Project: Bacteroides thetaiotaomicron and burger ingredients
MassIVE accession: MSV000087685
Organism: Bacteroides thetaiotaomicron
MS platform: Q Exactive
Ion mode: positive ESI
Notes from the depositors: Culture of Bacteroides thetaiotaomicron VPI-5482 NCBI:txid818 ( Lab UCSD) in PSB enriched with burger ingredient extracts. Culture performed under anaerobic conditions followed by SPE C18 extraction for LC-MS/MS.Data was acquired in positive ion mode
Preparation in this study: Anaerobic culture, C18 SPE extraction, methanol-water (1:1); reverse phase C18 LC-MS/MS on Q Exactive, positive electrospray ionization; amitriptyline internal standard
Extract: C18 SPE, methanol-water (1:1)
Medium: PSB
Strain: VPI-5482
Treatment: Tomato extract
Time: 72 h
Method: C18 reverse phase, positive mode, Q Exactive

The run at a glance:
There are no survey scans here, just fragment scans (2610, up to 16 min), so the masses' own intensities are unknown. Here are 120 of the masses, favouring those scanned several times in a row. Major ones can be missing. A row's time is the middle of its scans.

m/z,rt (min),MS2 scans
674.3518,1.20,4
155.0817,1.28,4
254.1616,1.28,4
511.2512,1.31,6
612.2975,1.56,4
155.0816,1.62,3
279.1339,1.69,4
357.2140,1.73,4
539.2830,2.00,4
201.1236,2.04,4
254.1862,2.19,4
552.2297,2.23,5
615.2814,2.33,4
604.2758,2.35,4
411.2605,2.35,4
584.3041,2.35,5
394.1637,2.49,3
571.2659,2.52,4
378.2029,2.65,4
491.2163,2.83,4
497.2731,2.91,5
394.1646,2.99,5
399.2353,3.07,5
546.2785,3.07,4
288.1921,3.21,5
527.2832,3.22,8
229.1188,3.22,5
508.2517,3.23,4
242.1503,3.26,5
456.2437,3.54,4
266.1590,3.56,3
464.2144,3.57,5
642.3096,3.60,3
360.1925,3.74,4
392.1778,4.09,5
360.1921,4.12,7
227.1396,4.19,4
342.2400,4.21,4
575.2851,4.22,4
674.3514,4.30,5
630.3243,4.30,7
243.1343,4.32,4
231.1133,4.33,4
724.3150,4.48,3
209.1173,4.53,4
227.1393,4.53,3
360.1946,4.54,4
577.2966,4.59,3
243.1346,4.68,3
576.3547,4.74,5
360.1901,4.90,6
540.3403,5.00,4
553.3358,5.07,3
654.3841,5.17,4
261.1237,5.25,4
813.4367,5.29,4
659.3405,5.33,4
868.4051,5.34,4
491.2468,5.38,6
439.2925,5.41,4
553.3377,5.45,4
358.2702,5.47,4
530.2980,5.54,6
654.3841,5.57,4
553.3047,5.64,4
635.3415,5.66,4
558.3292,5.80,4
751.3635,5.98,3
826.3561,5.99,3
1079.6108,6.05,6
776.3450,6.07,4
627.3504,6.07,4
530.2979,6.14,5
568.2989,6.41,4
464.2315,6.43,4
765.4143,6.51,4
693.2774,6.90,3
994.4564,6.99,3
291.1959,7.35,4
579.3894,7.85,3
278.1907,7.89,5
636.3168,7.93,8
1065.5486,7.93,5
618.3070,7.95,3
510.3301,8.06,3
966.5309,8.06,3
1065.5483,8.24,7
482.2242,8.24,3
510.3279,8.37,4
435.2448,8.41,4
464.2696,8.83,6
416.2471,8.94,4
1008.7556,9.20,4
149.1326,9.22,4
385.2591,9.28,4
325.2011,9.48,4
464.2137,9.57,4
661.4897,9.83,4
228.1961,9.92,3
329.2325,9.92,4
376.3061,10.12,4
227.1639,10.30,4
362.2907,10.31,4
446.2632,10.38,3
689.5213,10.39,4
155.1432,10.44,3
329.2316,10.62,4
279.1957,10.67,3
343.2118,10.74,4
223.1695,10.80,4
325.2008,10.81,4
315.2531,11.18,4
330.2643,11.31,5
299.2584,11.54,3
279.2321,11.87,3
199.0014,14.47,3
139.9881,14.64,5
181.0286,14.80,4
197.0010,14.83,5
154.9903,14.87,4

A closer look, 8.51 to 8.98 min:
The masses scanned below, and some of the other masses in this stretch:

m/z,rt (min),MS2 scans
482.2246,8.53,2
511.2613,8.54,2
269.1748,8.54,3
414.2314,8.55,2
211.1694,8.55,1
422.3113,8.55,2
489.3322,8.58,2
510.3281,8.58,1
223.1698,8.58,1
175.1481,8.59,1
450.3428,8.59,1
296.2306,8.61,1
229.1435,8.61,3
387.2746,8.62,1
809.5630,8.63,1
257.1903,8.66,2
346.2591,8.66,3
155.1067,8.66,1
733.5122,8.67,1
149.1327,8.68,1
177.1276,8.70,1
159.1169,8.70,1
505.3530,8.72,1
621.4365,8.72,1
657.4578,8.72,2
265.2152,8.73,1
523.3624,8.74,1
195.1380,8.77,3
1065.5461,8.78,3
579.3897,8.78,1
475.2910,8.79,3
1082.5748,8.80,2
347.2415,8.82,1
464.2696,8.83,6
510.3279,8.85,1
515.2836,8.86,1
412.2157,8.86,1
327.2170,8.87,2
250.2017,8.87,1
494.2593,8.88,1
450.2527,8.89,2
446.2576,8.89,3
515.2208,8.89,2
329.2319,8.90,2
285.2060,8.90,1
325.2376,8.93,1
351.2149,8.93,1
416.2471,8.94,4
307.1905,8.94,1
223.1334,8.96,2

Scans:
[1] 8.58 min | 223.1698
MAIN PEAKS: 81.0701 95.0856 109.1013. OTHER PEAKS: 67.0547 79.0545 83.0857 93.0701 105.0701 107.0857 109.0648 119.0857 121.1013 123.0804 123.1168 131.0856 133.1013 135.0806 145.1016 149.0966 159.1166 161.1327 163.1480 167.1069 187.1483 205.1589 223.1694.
Composition C14H23O2+; not identified further.
Annotated peaks:
  m/z 223.1694 C14H23O2+ precursor
  m/z 205.1589 C14H21O+ loss of H2O
  m/z 187.1483 C14H19+ loss of 2 H2O
  m/z 163.1480 C12H19+ loss of C2H4O2
  m/z 149.0966 C10H13O+ loss of C4H10O
  m/z 145.1016 C11H13+
  m/z 123.0804 C8H11O+
  m/z 121.1013 C9H13+
  m/z 109.1013 C8H13+
  m/z 107.0857 C8H11+
  m/z 95.0856 C7H11+
  m/z 93.0701 C7H9+
  m/z 81.0701 C6H9+
  m/z 79.0545 C6H7+
  m/z 67.0547 C5H7+

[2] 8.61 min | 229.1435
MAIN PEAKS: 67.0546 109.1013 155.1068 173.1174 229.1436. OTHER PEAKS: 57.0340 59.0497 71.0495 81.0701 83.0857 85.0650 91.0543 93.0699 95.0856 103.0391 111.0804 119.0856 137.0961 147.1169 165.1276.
Composition C12H21O4+; not identified further.
Annotated peaks:
  m/z 229.1436 C12H21O4+ precursor
  m/z 173.1174 C9H17O3+ loss of C3H4O
  m/z 165.1276 C11H17O+ loss of CH2O2 + H2O
  m/z 155.1068 C9H15O2+ loss of C3H6O2
  m/z 147.1169 C11H15+
  m/z 137.0961 C9H13O+ loss of C3H8O3
  m/z 119.0856 C9H11+
  m/z 111.0804 C7H11O+
  m/z 109.1013 C8H13+
  m/z 95.0856 C7H11+
  m/z 91.0543 C7H7+
  m/z 83.0857 C6H11+
  m/z 81.0701 C6H9+
  m/z 67.0546 C5H7+
  m/z 57.0340 C3H5O+

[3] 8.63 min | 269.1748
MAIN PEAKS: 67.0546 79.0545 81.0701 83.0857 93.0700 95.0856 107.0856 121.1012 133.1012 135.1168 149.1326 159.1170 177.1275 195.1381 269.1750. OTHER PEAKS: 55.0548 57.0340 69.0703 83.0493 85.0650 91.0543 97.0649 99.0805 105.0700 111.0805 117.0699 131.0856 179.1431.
Composition C15H25O4+; not identified further.
Annotated peaks:
  m/z 269.1750 C15H25O4+ precursor
  m/z 195.1381 C12H19O2+ loss of C3H6O2
  m/z 179.1431 C12H19O+ loss of C3H6O3
  m/z 177.1275 C12H17O+ loss of C3H8O3
  m/z 159.1170 C12H15+
  m/z 149.1326 C11H17+
  m/z 135.1168 C10H15+
  m/z 133.1012 C10H13+
  m/z 131.0856 C10H11+
  m/z 121.1012 C9H13+
  m/z 117.0699 C9H9+
  m/z 111.0805 C7H11O+
  m/z 107.0856 C8H11+
  m/z 105.0700 C8H9+
  m/z 99.0805 C6H11O+
  m/z 97.0649 C6H9O+
  m/z 95.0856 C7H11+
  m/z 93.0700 C7H9+
  m/z 91.0543 C7H7+
  m/z 85.0650 C5H9O+
  m/z 83.0857 C6H11+
  m/z 83.0493 C5H7O+
  m/z 81.0701 C6H9+
  m/z 79.0545 C6H7+
  m/z 69.0703 C5H9+
  m/z 67.0546 C5H7+
  m/z 57.0340 C3H5O+
  m/z 55.0548 C4H7+

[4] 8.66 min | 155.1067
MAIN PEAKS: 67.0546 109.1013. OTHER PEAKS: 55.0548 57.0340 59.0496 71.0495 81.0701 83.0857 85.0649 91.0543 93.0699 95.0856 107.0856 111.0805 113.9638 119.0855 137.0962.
Composition C9H15O2+; not identified further.
Annotated peaks:
  m/z 111.0805 C7H11O+ loss of C2H4O
  m/z 109.1013 C8H13+ loss of CH2O2
  m/z 95.0856 C7H11+ loss of C2H4O2
  m/z 91.0543 C7H7+
  m/z 83.0857 C6H11+ loss of C3H4O2
  m/z 81.0701 C6H9+ loss of C3H6O2
  m/z 67.0546 C5H7+ loss of C4H8O2
  m/z 59.0496 C3H7O+ loss of C6H8O
  m/z 55.0548 C4H7+

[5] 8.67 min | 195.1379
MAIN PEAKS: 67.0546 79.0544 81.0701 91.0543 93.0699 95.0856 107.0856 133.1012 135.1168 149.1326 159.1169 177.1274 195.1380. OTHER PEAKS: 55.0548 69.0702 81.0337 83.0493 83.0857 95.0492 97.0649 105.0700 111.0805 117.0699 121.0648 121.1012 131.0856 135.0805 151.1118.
Composition C12H19O2+; not identified further.
Annotated peaks:
  m/z 195.1380 C12H19O2+ precursor
  m/z 177.1274 C12H17O+ loss of H2O
  m/z 159.1169 C12H15+ loss of 2 H2O
  m/z 151.1118 C10H15O+ loss of C2H4O
  m/z 149.1326 C11H17+ loss of CH2O2
  m/z 135.1168 C10H15+ loss of C2H4O2
  m/z 135.0805 C9H11O+ loss of C3H8O
  m/z 133.1012 C10H13+ loss of C2H6O2
  m/z 131.0856 C10H11+
  m/z 121.1012 C9H13+ loss of C3H6O2
  m/z 121.0648 C8H9O+ loss of C4H10O
  m/z 117.0699 C9H9+
  m/z 111.0805 C7H11O+ loss of C5H8O
  m/z 107.0856 C8H11+ loss of C4H8O2
  m/z 105.0700 C8H9+ loss of C4H10O2
  m/z 97.0649 C6H9O+ loss of C6H10O
  m/z 95.0856 C7H11+
  m/z 95.0492 C6H7O+
  m/z 93.0699 C7H9+
  m/z 91.0543 C7H7+
  m/z 83.0857 C6H11+
  m/z 83.0493 C5H7O+
  m/z 81.0701 C6H9+
  m/z 81.0337 C5H5O+
  m/z 79.0544 C6H7+
  m/z 69.0702 C5H9+
  m/z 67.0546 C5H7+
  m/z 55.0548 C4H7+

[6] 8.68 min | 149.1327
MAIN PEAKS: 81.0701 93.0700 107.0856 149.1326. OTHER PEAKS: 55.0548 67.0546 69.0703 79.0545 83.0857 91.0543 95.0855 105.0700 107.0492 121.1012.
Composition C11H17+; not identified further.
Annotated peaks:
  m/z 149.1326 C11H17+ precursor
  m/z 121.1012 C9H13+ loss of C2H4
  m/z 107.0856 C8H11+ loss of C3H6
  m/z 95.0855 C7H11+ loss of C4H6
  m/z 93.0700 C7H9+ loss of C4H8
  m/z 91.0543 C7H7+ loss of C4H10
  m/z 83.0857 C6H11+ loss of C5H6
  m/z 81.0701 C6H9+ loss of C5H8
  m/z 79.0545 C6H7+ loss of C5H10
  m/z 69.0703 C5H9+ loss of C6H8
  m/z 67.0546 C5H7+ loss of C6H10
  m/z 55.0548 C4H7+ loss of C7H10

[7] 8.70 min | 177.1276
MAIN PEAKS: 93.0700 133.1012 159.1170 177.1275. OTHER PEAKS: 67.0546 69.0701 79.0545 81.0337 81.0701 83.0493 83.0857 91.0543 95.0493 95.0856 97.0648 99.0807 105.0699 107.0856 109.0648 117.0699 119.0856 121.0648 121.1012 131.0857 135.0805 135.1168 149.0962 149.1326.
Composition C12H17O+; not identified further.
Annotated peaks:
  m/z 177.1275 C12H17O+ precursor
  m/z 159.1170 C12H15+ loss of H2O
  m/z 149.1326 C11H17+ loss of CO
  m/z 149.0962 C10H13O+ loss of C2H4
  m/z 135.1168 C10H15+ loss of C2H2O
  m/z 135.0805 C9H11O+ loss of C3H6
  m/z 133.1012 C10H13+ loss of C2H4O
  m/z 131.0857 C10H11+ loss of C2H6O
  m/z 121.1012 C9H13+ loss of C3H4O
  m/z 119.0856 C9H11+ loss of C3H6O
  m/z 117.0699 C9H9+ loss of C3H8O
  m/z 109.0648 C7H9O+ loss of C5H8
  m/z 107.0856 C8H11+ loss of C4H6O
  m/z 105.0699 C8H9+ loss of C4H8O
  m/z 99.0807 C6H11O+ loss of C6H6
  m/z 97.0648 C6H9O+ loss of C6H8
  m/z 95.0856 C7H11+ loss of C5H6O
  m/z 95.0493 C6H7O+ loss of C6H10
  m/z 93.0700 C7H9+ loss of C5H8O
  m/z 91.0543 C7H7+ loss of C5H10O
  m/z 83.0857 C6H11+ loss of C6H6O
  m/z 83.0493 C5H7O+ loss of C7H10
  m/z 81.0701 C6H9+ loss of C6H8O
  m/z 81.0337 C5H5O+ loss of C7H12
  m/z 79.0545 C6H7+ loss of C6H10O
  m/z 69.0701 C5H9+
  m/z 67.0546 C5H7+

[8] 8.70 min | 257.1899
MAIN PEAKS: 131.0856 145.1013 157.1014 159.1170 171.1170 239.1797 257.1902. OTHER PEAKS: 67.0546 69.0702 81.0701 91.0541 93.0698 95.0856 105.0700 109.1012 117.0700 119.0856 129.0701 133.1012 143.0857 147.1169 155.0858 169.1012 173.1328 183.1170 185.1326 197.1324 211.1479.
Composition C18H25O+; not identified further.
Annotated peaks:
  m/z 257.1902 C18H25O+ precursor
  m/z 239.1797 C18H23+ loss of H2O
  m/z 211.1479 C16H19+ loss of C2H6O
  m/z 197.1324 C15H17+ loss of C3H8O
  m/z 185.1326 C14H17+ loss of C4H8O
  m/z 183.1170 C14H15+ loss of C4H10O
  m/z 173.1328 C13H17+ loss of C5H8O
  m/z 171.1170 C13H15+ loss of C5H10O
  m/z 169.1012 C13H13+ loss of C5H12O
  m/z 159.1170 C12H15+ loss of C6H10O
  m/z 157.1014 C12H13+
  m/z 155.0858 C12H11+
  m/z 147.1169 C11H15+
  m/z 145.1013 C11H13+
  m/z 143.0857 C11H11+
  m/z 133.1012 C10H13+
  m/z 131.0856 C10H11+
  m/z 129.0701 C10H9+
  m/z 119.0856 C9H11+
  m/z 117.0700 C9H9+
  m/z 109.1012 C8H13+
  m/z 105.0700 C8H9+
  m/z 95.0856 C7H11+
  m/z 93.0698 C7H9+
  m/z 91.0541 C7H7+
  m/z 81.0701 C6H9+
  m/z 69.0702 C5H9+
  m/z 67.0546 C5H7+

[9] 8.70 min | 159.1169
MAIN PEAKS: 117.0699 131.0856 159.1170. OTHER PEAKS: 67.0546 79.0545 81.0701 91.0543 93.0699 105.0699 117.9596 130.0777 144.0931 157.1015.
Composition C12H15+; not identified further.
Annotated peaks:
  m/z 159.1170 C12H15+ precursor
  m/z 131.0856 C10H11+ loss of C2H4
  m/z 117.0699 C9H9+ loss of C3H6
  m/z 105.0699 C8H9+ loss of C4H6
  m/z 93.0699 C7H9+ loss of C5H6
  m/z 91.0543 C7H7+ loss of C5H8
  m/z 81.0701 C6H9+ loss of C6H6
  m/z 79.0545 C6H7+ loss of C6H8
  m/z 67.0546 C5H7+ loss of C7H8

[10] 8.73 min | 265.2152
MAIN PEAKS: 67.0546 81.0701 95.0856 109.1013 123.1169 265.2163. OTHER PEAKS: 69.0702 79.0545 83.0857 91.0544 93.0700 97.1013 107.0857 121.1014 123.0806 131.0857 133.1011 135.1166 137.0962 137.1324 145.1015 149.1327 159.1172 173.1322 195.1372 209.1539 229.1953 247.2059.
Composition C17H29O2+; not identified further.
Annotated peaks:
  m/z 265.2163 C17H29O2+ precursor
  m/z 247.2059 C17H27O+ loss of H2O
  m/z 229.1953 C17H25+ loss of 2 H2O
  m/z 209.1539 C13H21O2+ loss of C4H8
  m/z 195.1372 C12H19O2+ loss of C5H10
  m/z 149.1327 C11H17+
  m/z 145.1015 C11H13+
  m/z 137.1324 C10H17+
  m/z 137.0962 C9H13O+
  m/z 135.1166 C10H15+
  m/z 133.1011 C10H13+
  m/z 131.0857 C10H11+
  m/z 123.1169 C9H15+
  m/z 123.0806 C8H11O+
  m/z 121.1014 C9H13+
  m/z 109.1013 C8H13+
  m/z 107.0857 C8H11+
  m/z 97.1013 C7H13+
  m/z 95.0856 C7H11+
  m/z 93.0700 C7H9+
  m/z 91.0544 C7H7+
  m/z 83.0857 C6H11+
  m/z 81.0701 C6H9+
  m/z 79.0545 C6H7+
  m/z 69.0702 C5H9+
  m/z 67.0546 C5H7+

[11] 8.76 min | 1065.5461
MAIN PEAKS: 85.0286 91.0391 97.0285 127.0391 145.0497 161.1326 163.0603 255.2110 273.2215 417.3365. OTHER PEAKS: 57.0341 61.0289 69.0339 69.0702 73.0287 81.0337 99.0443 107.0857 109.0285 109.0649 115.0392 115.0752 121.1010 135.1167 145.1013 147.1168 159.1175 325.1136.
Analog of Shatavarin I (CC(CCC1(O)OC2CC3C4CCC5CC(OC6OC(CO)C(OC7OC(C)C(O)C(O)C7O)C(O)C6OC6OC(CO)C(O)C(O)C6O)CCC5(C)C4CCC3(C)C2C1C)COC1OC(CO)C(O)C(O)C1O); mass difference -2.0157, -H2. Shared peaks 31, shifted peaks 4. Ion C51H85O23+, neutral C51H84O23. The link is tentative.
Annotated peaks:
  m/z 417.3365 C27H45O3+
  m/z 273.2215 C19H29O+
  m/z 255.2110 C19H27+
  m/z 163.0603 C6H11O5+
  m/z 161.1326 C12H17+
  m/z 159.1175 C12H15+
  m/z 147.1168 C11H15+
  m/z 145.1013 C11H13+
  m/z 145.0497 C6H9O4+
  m/z 135.1167 C10H15+
  m/z 127.0391 C6H7O3+
  m/z 121.1010 C9H13+
  m/z 115.0752 C6H11O2+
  m/z 109.0649 C7H9O+
  m/z 109.0285 C6H5O2+
  m/z 107.0857 C8H11+
  m/z 99.0443 C5H7O2+
  m/z 97.0285 C5H5O2+
  m/z 91.0391 C3H7O3+
  m/z 85.0286 C4H5O2+
  m/z 81.0337 C5H5O+
  m/z 73.0287 C3H5O2+

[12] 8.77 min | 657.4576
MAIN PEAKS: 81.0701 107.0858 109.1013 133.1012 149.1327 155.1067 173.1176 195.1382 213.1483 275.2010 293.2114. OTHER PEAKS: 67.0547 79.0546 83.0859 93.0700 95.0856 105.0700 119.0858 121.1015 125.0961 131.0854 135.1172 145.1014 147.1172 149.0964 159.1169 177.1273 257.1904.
Composition C36H65O10+; not identified further. Likely class: Fatty Acyls.
Annotated peaks:
  m/z 293.2114 C18H29O3+
  m/z 275.2010 C18H27O2+
  m/z 257.1904 C18H25O+
  m/z 213.1483 C12H21O3+
  m/z 195.1382 C12H19O2+
  m/z 177.1273 C12H17O+
  m/z 173.1176 C9H17O3+
  m/z 159.1169 C12H15+
  m/z 155.1067 C9H15O2+
  m/z 149.1327 C11H17+
  m/z 149.0964 C10H13O+
  m/z 147.1172 C11H15+
  m/z 145.1014 C11H13+
  m/z 135.1172 C10H15+
  m/z 133.1012 C10H13+
  m/z 131.0854 C10H11+
  m/z 125.0961 C8H13O+
  m/z 121.1015 C9H13+
  m/z 119.0858 C9H11+
  m/z 109.1013 C8H13+
  m/z 107.0858 C8H11+
  m/z 105.0700 C8H9+
  m/z 95.0856 C7H11+
  m/z 93.0700 C7H9+
  m/z 83.0859 C6H11+
  m/z 81.0701 C6H9+
  m/z 79.0546 C6H7+
  m/z 67.0547 C5H7+

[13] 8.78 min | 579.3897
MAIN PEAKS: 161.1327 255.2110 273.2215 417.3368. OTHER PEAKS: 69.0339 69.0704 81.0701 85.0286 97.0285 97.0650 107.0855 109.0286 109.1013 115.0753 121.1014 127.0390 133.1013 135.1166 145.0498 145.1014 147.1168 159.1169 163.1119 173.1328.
Formula C33H54O8, ion [M+H]+. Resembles Timosaponin a1 (CC1CCC2(OC1)OC1CC3C4CCC5CC(OC6OC(CO)C(O)C(O)C6O)CCC5(C)C4CCC3(C)C1C2C) but not peak for peak; possibly an isomer. Class: Lipids and lipid-like molecules > Steroids and steroid derivatives.
Annotated peaks:
  m/z 273.2215 C19H29O+
  m/z 255.2110 C19H27+
  m/z 173.1328 C13H17+
  m/z 161.1327 C12H17+
  m/z 159.1169 C12H15+
  m/z 147.1168 C11H15+
  m/z 145.1014 C11H13+
  m/z 145.0498 C6H9O4+
  m/z 133.1013 C10H13+
  m/z 127.0390 C6H7O3+
  m/z 121.1014 C9H13+
  m/z 115.0753 C6H11O2+
  m/z 107.0855 C8H11+
  m/z 97.0285 C5H5O2+
  m/z 85.0286 C4H5O2+
  m/z 81.0701 C6H9+
  m/z 69.0704 C5H9+

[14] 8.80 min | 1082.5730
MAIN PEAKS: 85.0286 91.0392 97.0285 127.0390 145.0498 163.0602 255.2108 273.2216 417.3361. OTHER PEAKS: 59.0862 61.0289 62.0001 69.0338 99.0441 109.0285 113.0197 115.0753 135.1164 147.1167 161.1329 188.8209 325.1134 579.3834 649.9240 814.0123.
Tentatively CC1CCC2(OC1)OC1CC3C4CCC5CC(OC6OC(CO)C(OC7OC(COC8OC(CO)C(O)C(O)C8O)C(O)C(O)C7OC7OC(CO)C(O)C(O)C7O)C(O)C6O)CCC5(C)C4CCC3(C)C1C2C or a related isomer (C51H84O23, [M+NH4]+). Likely class: Steroids and steroid derivatives.
Annotated peaks:
  m/z 417.3361 C27H45O3+
  m/z 325.1134 C12H21O10+
  m/z 273.2216 C19H29O+
  m/z 255.2108 C19H27+
  m/z 163.0602 C6H11O5+
  m/z 161.1329 C12H17+
  m/z 147.1167 C11H15+
  m/z 145.0498 C6H9O4+
  m/z 135.1164 C10H15+
  m/z 127.0390 C6H7O3+
  m/z 115.0753 C6H11O2+
  m/z 109.0285 C6H5O2+
  m/z 99.0441 C5H7O2+
  m/z 97.0285 C5H5O2+
  m/z 91.0392 C3H7O3+
  m/z 85.0286 C4H5O2+
  m/z 69.0338 C4H5O+
  m/z 61.0289 C2H5O2+

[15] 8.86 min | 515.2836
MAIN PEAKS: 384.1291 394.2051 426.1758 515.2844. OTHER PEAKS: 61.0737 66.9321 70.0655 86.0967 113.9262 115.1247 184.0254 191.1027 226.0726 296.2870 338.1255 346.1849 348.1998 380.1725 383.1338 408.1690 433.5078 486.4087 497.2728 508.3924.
By mass alone: 86.0967 C5H12N+, 70.0655 C4H8N+. No formula scored well. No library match.

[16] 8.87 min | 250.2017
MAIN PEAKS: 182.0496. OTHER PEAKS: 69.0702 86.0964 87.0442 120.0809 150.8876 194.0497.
By mass alone: 86.0964 C5H12N+. Often a marker: 86.0964 (leucine or isoleucine immonium); isomers are possible. No formula scored well. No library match.

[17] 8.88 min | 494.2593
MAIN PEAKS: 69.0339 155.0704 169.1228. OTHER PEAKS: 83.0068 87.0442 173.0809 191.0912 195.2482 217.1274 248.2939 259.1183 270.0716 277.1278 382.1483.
Tentative composition C22H40NO11+.
Ranked candidates for C22H36O11 [M+NH4]+:
  0.13 CCOC(=O)CC(C)OC(=O)CC(C)OC(=O)CC(C)OC(=O)CC(C)OC(=O)CC(C)O (in silico)
  0.87 other
Annotated peaks:
  m/z 277.1278 C12H21O7+
  m/z 259.1183 C12H19O6+
  m/z 191.0912 C8H15O5+
  m/z 173.0809 C8H13O4+
  m/z 169.1228 C10H17O2+
  m/z 155.0704 C8H11O3+
  m/z 87.0442 C4H7O2+
  m/z 69.0339 C4H5O+

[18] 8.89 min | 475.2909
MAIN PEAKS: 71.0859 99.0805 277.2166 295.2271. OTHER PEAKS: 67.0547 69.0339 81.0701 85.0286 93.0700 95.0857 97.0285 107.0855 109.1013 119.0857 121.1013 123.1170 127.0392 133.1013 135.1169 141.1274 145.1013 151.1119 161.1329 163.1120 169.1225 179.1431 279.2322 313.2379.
Tentative composition C24H43O9+.
Annotated peaks:
  m/z 313.2379 C18H33O4+
  m/z 295.2271 C18H31O3+
  m/z 279.2322 C18H31O2+
  m/z 277.2166 C18H29O2+
  m/z 179.1431 C12H19O+
  m/z 169.1225 C10H17O2+
  m/z 163.1120 C11H15O+
  m/z 161.1329 C12H17+
  m/z 151.1119 C10H15O+
  m/z 145.1013 C11H13+
  m/z 141.1274 C9H17O+
  m/z 135.1169 C10H15+
  m/z 133.1013 C10H13+
  m/z 127.0392 C6H7O3+
  m/z 123.1170 C9H15+
  m/z 121.1013 C9H13+
  m/z 119.0857 C9H11+
  m/z 109.1013 C8H13+
  m/z 107.0855 C8H11+
  m/z 99.0805 C6H11O+
  m/z 97.0285 C5H5O2+
  m/z 95.0857 C7H11+
  m/z 93.0700 C7H9+
  m/z 85.0286 C4H5O2+
  m/z 81.0701 C6H9+
  m/z 71.0859 C5H11+
  m/z 69.0339 C4H5O+
  m/z 67.0547 C5H7+

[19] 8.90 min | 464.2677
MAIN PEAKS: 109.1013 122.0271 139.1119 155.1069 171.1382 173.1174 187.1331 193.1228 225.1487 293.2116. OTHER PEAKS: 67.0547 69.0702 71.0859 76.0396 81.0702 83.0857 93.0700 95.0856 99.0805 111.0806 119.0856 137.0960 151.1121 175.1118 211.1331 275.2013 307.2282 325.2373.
By mass alone: 173.1174 C9H17O3+, 171.1382 C10H19O2+, 155.1069 C9H15O2+, 151.1121 C10H15O+, 139.1119 C9H15O+, 137.0960 C9H13O+, 119.0856 C9H11+, 111.0806 C7H11O+, 109.1013 C8H13+, 99.0805 C6H11O+, 95.0856 C7H11+, 93.0700 C7H9+, 83.0857 C6H11+, 81.0702 C6H9+, 76.0396 C2H6NO2+, 71.0859 C5H11+, 69.0702 C5H9+, 67.0547 C5H7+. Formula candidates: C22H42NO7S+, score 0.36. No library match.

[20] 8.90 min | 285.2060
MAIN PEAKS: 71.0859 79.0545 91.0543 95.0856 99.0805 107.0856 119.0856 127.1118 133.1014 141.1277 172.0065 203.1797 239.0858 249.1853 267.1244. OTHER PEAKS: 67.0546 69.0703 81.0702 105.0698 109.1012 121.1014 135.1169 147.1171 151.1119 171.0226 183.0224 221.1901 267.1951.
Ion C16H29O4+, likely [M+H]+ of C16H28O4; structure open.
Annotated peaks:
  m/z 267.1951 C16H27O3+ loss of H2O
  m/z 249.1853 C16H25O2+ loss of 2 H2O
  m/z 221.1901 C15H25O+ loss of CH2O2 + H2O
  m/z 203.1797 C15H23+
  m/z 151.1119 C10H15O+
  m/z 147.1171 C11H15+
  m/z 141.1277 C9H17O+
  m/z 135.1169 C10H15+
  m/z 133.1014 C10H13+
  m/z 127.1118 C8H15O+
  m/z 121.1014 C9H13+
  m/z 119.0856 C9H11+
  m/z 109.1012 C8H13+
  m/z 107.0856 C8H11+
  m/z 105.0698 C8H9+
  m/z 99.0805 C6H11O+
  m/z 95.0856 C7H11+
  m/z 91.0543 C7H7+
  m/z 81.0702 C6H9+
  m/z 79.0545 C6H7+
  m/z 71.0859 C5H11+
  m/z 69.0703 C5H9+
  m/z 67.0546 C5H7+

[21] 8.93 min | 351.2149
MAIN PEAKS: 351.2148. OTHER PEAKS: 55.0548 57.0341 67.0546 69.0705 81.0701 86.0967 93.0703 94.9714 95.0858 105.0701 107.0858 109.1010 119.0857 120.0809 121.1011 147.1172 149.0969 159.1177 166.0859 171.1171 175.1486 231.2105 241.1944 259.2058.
By mass alone: 171.1171 C13H15+, 159.1177 C12H15+, 149.0969 C10H13O+, 147.1172 C11H15+, 121.1011 C9H13+, 120.0809 C8H10N+, 119.0857 C9H11+, 109.1010 C8H13+, 107.0858 C8H11+, 105.0701 C8H9+, 95.0858 C7H11+, 93.0703 C7H9+, 86.0967 C5H12N+, 81.0701 C6H9+, 69.0705 C5H9+, 67.0546 C5H7+, 57.0341 C3H5O+, 55.0548 C4H7+. Often a marker: 120.0809 (phenylalanine immonium), 86.0967 (leucine or isoleucine immonium); isomers are possible. No formula scored well. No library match.

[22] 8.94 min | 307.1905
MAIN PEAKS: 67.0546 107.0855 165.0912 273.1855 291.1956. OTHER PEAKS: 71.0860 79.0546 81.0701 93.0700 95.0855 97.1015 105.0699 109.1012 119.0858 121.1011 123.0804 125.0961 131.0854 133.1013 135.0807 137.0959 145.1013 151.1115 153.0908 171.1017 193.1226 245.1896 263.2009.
Composition C18H27O4+; not identified further.
Annotated peaks:
  m/z 263.2009 C17H27O2+ loss of CO2
  m/z 245.1896 C17H25O+ loss of CH2O3
  m/z 193.1226 C12H17O2+
  m/z 171.1017 C9H15O3+
  m/z 165.0912 C10H13O2+
  m/z 153.0908 C9H13O2+
  m/z 151.1115 C10H15O+
  m/z 145.1013 C11H13+
  m/z 137.0959 C9H13O+
  m/z 135.0807 C9H11O+
  m/z 133.1013 C10H13+
  m/z 131.0854 C10H11+
  m/z 125.0961 C8H13O+
  m/z 123.0804 C8H11O+
  m/z 121.1011 C9H13+
  m/z 119.0858 C9H11+
  m/z 109.1012 C8H13+
  m/z 107.0855 C8H11+
  m/z 105.0699 C8H9+
  m/z 97.1015 C7H13+
  m/z 95.0855 C7H11+
  m/z 93.0700 C7H9+
  m/z 81.0701 C6H9+
  m/z 79.0546 C6H7+
  m/z 71.0860 C5H11+
  m/z 67.0546 C5H7+

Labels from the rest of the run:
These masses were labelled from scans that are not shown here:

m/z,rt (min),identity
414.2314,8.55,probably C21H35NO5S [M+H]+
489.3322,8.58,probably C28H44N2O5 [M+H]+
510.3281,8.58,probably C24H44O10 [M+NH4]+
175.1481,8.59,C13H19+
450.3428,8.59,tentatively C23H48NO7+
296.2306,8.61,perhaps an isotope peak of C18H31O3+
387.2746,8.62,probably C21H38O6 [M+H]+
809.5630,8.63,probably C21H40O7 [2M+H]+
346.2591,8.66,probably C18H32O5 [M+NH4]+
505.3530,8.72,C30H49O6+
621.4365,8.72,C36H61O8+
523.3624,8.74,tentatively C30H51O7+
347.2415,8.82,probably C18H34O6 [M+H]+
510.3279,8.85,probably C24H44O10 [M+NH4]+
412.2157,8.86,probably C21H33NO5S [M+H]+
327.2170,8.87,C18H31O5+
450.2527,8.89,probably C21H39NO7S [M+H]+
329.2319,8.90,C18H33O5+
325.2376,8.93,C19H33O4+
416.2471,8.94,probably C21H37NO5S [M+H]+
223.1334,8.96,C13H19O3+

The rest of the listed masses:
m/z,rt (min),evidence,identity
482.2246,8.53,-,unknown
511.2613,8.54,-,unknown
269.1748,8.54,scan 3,C15H25O4+
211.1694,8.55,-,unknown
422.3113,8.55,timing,probably [M+NH4]+ of the molecule that gives 809.5630 (C21H40O7)
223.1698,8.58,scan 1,C14H23O2+
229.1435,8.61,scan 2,C12H21O4+
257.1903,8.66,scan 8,C18H25O+
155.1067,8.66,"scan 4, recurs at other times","C9H15O2+ (perhaps background, or a peak's tail)"
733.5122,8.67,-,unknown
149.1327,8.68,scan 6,C11H17+
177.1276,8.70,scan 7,C12H17O+
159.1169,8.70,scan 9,C12H15+
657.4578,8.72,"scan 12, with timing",probably [2M+H]+ of the molecule that gives 346.2591 (C18H32O5)
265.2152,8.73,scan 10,C17H29O2+
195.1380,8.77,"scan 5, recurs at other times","C12H19O2+ (perhaps background, or a peak's tail)"
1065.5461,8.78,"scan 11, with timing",probably [M+H]+ of the molecule that gives 1082.5748 (C51H84O23)
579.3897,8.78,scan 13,"tentatively Timosaponin a1 or an isomer, C33H54O8 [M+H]+"
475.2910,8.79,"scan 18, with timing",probably [M+H-H2O]+ of the molecule that gives 510.3279 (C24H44O10)
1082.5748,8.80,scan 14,"tentatively CC1CCC2(OC1)OC1CC3C4CCC5CC(OC6OC(CO)C(OC7OC(COC8OC(CO)C(O)C(O)C8O)C(O)C(O)C7OC7OC(CO)C(O)C(O)C7O)C(O)C6O)CCC5(C)C4CCC3(C)C1C2C or an isomer, C51H84O23 [M+NH4]+"
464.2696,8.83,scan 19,unknown
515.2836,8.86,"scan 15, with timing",probably [M+Na]+ of the molecule that gives 510.3279 (C24H44O10)
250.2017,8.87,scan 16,unknown
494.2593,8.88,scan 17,tentatively C22H40NO11+
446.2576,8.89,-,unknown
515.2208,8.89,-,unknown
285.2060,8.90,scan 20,probably C16H28O4 [M+H]+
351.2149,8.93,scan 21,unknown
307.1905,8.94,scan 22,C18H27O4+

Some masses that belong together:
- At 8.63 min, 2 masses probably come from one molecule, C21H40O7: 809.5630 [2M+H]+ and 422.3113 [M+NH4]+.
- At 8.66 min, 2 masses probably come from one molecule, C18H32O5: 346.2591 [M+NH4]+ and 657.4578 [2M+H]+.
- At 8.80 min, 2 masses probably come from one molecule, tentatively CC1CCC2(OC1)OC1CC3C4CCC5CC(OC6OC(CO)C(OC7OC(COC8OC(CO)C(O)C(O)C8O)C(O)C(O)C7OC7OC(CO)C(O)C(O)C7O)C(O)C6O)CCC5(C)C4CCC3(C)C1C2C or an isomer (C51H84O23): 1082.5748 [M+NH4]+ and 1065.5461 [M+H]+.
- At 8.85 min, 3 masses probably come from one molecule, C24H44O10: 510.3279 [M+NH4]+, 515.2836 [M+Na]+ and 475.2910 [M+H-H2O]+.